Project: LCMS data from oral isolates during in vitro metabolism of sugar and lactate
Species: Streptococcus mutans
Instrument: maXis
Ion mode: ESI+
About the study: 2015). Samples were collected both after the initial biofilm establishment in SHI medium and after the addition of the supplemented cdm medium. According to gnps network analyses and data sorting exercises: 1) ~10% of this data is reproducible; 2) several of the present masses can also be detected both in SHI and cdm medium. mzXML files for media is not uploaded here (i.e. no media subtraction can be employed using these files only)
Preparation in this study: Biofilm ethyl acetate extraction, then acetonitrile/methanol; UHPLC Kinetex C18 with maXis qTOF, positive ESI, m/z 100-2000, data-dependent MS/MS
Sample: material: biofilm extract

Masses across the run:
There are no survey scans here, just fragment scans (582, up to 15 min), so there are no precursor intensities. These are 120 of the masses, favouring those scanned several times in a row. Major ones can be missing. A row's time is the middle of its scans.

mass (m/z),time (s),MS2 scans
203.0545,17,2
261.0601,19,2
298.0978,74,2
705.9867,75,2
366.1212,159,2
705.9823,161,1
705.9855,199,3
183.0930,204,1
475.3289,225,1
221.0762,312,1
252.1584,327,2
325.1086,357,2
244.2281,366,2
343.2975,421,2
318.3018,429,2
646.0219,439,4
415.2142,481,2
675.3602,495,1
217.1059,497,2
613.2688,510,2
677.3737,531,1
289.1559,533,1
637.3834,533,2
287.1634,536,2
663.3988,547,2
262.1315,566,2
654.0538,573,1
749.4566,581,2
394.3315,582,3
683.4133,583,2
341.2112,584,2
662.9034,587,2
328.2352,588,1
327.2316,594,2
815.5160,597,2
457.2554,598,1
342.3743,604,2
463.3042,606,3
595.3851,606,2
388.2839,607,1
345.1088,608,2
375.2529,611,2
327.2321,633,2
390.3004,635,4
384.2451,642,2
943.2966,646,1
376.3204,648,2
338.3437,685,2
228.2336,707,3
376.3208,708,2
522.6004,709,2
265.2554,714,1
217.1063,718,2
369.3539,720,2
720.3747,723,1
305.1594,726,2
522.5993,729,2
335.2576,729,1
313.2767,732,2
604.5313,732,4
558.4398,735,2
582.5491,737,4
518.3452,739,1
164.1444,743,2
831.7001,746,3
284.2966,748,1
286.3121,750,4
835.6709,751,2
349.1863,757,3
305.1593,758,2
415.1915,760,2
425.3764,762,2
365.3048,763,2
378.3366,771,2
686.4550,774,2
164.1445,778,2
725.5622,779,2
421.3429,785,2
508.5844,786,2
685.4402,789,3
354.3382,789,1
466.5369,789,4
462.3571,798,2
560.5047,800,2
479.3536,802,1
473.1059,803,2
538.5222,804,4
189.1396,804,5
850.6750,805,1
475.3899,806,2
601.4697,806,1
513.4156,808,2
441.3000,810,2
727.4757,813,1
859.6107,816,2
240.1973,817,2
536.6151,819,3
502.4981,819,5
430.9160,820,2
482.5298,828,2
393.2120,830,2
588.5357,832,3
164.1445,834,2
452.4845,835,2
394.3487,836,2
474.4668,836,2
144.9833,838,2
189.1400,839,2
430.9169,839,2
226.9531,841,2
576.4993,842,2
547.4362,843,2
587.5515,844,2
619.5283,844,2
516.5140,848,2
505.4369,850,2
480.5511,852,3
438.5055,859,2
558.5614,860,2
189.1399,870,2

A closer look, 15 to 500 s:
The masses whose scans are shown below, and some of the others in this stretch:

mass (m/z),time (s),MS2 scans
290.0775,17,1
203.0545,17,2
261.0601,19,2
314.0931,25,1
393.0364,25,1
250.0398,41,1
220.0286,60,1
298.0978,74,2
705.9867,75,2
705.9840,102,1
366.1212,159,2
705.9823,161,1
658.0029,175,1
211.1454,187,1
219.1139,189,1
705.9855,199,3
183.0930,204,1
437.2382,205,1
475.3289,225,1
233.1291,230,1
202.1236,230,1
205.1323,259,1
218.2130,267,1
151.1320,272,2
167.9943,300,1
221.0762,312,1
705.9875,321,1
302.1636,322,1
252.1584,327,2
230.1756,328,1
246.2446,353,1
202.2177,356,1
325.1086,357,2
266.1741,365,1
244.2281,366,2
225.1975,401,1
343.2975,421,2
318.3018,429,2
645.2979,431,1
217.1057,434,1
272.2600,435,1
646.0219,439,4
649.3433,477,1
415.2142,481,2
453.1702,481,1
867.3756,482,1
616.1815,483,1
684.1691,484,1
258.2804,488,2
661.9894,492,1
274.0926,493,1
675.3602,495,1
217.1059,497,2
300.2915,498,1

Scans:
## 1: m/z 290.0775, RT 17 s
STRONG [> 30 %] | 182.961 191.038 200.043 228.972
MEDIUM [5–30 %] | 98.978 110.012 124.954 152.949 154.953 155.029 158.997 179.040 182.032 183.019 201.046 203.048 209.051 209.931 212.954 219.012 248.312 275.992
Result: Neutral losses: C6H12O6 to 110.012.

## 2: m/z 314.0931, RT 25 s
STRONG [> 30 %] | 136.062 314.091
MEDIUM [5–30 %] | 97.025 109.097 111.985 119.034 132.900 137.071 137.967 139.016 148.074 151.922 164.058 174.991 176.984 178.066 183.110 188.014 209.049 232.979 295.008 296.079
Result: Neutral losses: H2O to 296.079. Tentatively 5'-Deoxy-5'-(methylsulfinyl)adenosine, C[S+]([O-])CC1OC(n2cnc3c(N)ncnc32)C(O)C1O or a related isomer (C11H15N5O4S, [M+H]+). Confidence 0.55.
Chance of each structure for C11H15N5O4S [M+H]+: 5'-Deoxy-5'-(methylsulfinyl)adenosine, C[S+]([O-])CC1OC(n2cnc3c(N)ncnc32)C(O)C1O: 14%; CSC1(n2cnc3c(N)ncnc32)OC(CO)C(O)C1O: 4%; other: 82%

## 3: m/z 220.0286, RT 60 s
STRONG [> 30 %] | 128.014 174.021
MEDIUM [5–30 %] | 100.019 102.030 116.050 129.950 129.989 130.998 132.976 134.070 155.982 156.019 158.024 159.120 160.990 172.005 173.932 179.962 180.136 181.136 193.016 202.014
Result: Neutral losses: HCN to 193.016, CH2O2 to 174.021. Tentative composition C7H10NO5S+. This scan alone may not settle the call. Confidence 0.77.

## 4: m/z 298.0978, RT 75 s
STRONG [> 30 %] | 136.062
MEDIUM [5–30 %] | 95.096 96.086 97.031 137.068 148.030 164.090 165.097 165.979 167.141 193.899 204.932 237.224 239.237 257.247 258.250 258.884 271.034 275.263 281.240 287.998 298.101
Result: Tentatively 5'-methylthioadenosine, CSCC1OC(n2cnc3c(N)ncnc32)C(O)C1O or a related isomer (C11H15N5O3S, [M+H]+). Confidence 0.55.
Chance of each structure for C11H15N5O3S [M+H]+: 5'-methylthioadenosine, CSCC1OC(n2cnc3c(N)ncnc32)C(O)C1O: 34%; other: 66%

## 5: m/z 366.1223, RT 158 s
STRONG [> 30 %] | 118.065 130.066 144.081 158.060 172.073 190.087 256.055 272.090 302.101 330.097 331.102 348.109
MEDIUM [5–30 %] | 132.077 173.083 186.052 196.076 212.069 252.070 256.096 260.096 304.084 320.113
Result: Neutral losses: H2O to 348.109, 2 H2O to 330.097, CH2O2 to 320.113, C6H8O6 to 190.087. Ion C17H20NO8+, likely [M+H]+ of C17H19NO8; structure open. Confidence 0.70.

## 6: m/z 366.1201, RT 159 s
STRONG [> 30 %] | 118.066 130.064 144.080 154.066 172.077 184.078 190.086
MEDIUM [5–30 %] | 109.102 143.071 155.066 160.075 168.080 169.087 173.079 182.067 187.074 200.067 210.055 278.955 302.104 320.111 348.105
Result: Neutral losses: H2O to 348.105, CH2O2 to 320.111, CH2O2 + H2O to 302.104, C6H8O6 to 190.086. Ion C17H20NO8+, likely [M+H]+ of C17H19NO8; structure open. Confidence 0.73.

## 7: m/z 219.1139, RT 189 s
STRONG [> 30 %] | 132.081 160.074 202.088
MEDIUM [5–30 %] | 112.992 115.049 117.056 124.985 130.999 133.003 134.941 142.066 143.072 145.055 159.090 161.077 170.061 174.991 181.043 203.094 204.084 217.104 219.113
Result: Ion C12H15N2O2+, likely [M+H]+ of C12H14N2O2; structure open. Confidence 0.92. Likely class: Indoles and derivatives.
Chance of each structure for C12H14N2O2 [M+H]+: 2-(1H-indol-3-ylmethylamino)propanoic acid, CC(NCc1c[nH]c2ccccc12)C(=O)O: 21%; other: 79%

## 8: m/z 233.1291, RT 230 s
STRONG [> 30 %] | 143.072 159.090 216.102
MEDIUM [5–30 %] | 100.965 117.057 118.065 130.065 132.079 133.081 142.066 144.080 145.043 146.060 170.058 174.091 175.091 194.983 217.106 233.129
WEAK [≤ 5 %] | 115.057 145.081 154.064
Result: Formula C13H16N2O2, ion [M+H]+. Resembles Tryptophan ethyl ester (CCOC(=O)C(N)Cc1c[nH]c2ccccc12) but not peak for peak; possibly an isomer. Belongs to Carboxylic acids and derivatives.

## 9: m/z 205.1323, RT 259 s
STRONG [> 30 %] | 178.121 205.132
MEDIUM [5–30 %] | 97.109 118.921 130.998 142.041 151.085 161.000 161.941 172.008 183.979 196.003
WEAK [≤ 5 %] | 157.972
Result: Neutral losses: HCN to 178.121. Ion formula C10H18N2NaO+; adduct and structure open. This scan alone may not settle the call.

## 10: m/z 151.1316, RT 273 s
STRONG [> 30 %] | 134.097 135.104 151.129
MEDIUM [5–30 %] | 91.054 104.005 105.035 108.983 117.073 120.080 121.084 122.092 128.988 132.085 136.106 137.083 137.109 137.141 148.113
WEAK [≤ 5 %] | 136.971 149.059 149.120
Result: Tentative composition C10H16N+. What was isolated is the M+1 isotope of that ion. Confidence 0.80.

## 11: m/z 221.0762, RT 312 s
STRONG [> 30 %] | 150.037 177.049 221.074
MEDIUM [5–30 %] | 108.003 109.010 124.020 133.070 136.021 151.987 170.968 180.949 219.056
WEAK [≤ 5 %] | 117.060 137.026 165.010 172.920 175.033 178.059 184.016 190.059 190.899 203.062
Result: Formula C11H12N2OS, ion [M+H]+. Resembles 2-(4-Morpholinyl)benzothiazole (c1ccc2sc(N3CCOCC3)nc2c1) but not peak for peak; possibly an isomer. Belongs to Benzothiazoles.

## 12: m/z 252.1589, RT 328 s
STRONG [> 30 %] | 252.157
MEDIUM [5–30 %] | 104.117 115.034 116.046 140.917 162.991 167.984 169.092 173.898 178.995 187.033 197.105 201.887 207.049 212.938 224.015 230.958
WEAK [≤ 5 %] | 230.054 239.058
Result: Ion formula C12H23NNaO3+; adduct and structure open. Another ion of the same compound would help confirm this.

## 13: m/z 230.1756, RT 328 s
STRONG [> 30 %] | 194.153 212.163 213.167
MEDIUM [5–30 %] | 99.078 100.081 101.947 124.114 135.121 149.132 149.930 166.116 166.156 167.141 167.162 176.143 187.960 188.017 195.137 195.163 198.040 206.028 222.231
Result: Ion formula C12H24NO3+; adduct and structure open. Confidence 0.98.

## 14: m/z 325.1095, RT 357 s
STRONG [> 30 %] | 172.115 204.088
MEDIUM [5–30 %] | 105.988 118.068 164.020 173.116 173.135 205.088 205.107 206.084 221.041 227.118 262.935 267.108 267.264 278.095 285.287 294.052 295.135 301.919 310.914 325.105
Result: Ion C12H25N2O2S3+, likely [M+H]+ of C12H24N2O2S3; structure open. This scan alone may not settle the call. Confidence 0.83.
Chance of each structure for C12H24N2O2S3 [M+H]+: CCCCN(CCCC)C(=S)SSCC(N)C(=O)O (in silico): 17%; other: 83%

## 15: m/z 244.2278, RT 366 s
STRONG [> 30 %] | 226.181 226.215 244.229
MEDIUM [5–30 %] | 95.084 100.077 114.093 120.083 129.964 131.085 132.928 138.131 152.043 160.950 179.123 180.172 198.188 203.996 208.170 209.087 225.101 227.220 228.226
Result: Neutral losses: H2O to 226.215. Ion C14H30NO2+, likely [M+H]+ of C14H29NO2; structure open.

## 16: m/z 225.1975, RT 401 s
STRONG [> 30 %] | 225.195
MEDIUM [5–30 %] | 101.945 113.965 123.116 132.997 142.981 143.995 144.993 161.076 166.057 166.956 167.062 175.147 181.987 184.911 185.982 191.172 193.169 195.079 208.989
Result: Neutral losses: CH4O to 193.169. Tentative composition C13H25N2O+. This scan alone may not settle the call.

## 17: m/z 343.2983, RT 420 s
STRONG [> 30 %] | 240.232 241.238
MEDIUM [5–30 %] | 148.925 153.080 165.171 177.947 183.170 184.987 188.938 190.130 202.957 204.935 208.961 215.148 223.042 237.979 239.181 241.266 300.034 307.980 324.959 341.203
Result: Tentative composition C19H39N2O3+.

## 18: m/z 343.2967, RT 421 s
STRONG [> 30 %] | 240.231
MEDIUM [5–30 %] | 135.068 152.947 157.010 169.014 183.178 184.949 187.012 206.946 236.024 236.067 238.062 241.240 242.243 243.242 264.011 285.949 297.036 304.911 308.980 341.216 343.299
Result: Tentative composition C19H39N2O3+. Confidence 0.90.

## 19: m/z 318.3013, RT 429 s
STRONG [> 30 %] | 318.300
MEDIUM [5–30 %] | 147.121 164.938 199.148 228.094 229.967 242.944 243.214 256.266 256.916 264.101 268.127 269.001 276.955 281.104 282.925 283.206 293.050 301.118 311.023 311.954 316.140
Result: Tentative composition C18H40NO3+. This scan alone may not settle the call. Some main peaks are unassigned, so the spectrum may be mixed.

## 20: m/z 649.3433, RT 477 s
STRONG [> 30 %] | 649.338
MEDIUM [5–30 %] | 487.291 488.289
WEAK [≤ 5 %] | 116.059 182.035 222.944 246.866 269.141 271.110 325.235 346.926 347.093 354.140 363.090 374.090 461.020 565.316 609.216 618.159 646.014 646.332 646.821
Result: Neutral losses: C6H10O5 to 487.291, C12H20O10 to 325.235.

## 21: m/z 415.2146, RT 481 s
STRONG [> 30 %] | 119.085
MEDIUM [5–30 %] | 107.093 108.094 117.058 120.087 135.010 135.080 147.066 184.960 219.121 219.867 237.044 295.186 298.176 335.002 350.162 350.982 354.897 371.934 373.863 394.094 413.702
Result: Tentative composition C24H31O6+. Confidence 0.77.

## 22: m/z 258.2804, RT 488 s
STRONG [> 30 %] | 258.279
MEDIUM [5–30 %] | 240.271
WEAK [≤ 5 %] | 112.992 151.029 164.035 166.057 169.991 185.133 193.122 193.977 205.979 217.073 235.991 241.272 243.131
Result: Tentative composition C16H36NO+. This scan alone may not settle the call.

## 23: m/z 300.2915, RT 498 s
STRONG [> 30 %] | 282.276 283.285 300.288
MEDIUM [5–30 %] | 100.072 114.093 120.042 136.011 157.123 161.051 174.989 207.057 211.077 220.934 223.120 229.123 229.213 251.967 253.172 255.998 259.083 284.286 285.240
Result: Ion formula C18H38NO2+; adduct and structure open. Confidence 0.99.

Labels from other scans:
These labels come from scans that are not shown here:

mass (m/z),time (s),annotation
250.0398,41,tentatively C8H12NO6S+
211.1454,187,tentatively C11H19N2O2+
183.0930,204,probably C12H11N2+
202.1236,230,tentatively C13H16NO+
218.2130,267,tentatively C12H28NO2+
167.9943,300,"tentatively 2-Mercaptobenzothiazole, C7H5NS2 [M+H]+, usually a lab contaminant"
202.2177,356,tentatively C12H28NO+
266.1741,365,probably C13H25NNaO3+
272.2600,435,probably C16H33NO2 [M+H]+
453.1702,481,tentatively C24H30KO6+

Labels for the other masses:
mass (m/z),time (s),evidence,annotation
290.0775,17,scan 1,unassigned
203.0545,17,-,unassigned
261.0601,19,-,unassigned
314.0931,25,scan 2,"tentatively 5'-Deoxy-5'-(methylsulfinyl)adenosine or an isomer, C11H15N5O4S [M+H]+"
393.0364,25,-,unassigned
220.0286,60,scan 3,tentatively C7H10NO5S+
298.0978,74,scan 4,"tentatively 5'-methylthioadenosine or an isomer, C11H15N5O3S [M+H]+"
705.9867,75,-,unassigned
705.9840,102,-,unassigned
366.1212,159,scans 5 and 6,probably C17H19NO8 [M+H]+
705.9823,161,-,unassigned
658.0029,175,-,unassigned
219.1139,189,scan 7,probably C12H14N2O2 [M+H]+
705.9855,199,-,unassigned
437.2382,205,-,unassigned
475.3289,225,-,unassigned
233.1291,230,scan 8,"tentatively Tryptophan ethyl ester or an isomer, C13H16N2O2 [M+H]+"
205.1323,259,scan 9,probably C10H18N2NaO+
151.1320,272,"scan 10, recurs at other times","perhaps an isotope peak of C10H16N+ (perhaps background, or a peak's tail)"
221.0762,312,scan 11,"tentatively 2-(4-Morpholinyl)benzothiazole or an isomer, C11H12N2OS [M+H]+, usually a lab contaminant"
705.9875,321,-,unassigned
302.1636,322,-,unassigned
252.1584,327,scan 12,probably C12H23NNaO3+
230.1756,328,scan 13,C12H24NO3+
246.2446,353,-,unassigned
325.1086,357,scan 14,probably C12H24N2O2S3 [M+H]+
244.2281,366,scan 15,probably C14H29NO2 [M+H]+
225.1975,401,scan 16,tentatively C13H25N2O+
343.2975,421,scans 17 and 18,tentatively C19H39N2O3+
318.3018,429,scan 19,tentatively C18H40NO3+ (the spectrum may be mixed)
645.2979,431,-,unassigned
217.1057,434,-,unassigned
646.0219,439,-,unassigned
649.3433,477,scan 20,unassigned
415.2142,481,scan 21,tentatively C24H31O6+
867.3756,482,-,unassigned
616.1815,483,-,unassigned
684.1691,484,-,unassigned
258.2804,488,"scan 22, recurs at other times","tentatively C16H36NO+ (perhaps background, or a peak's tail)"
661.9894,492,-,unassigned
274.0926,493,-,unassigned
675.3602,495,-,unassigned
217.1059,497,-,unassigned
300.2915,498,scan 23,C18H38NO2+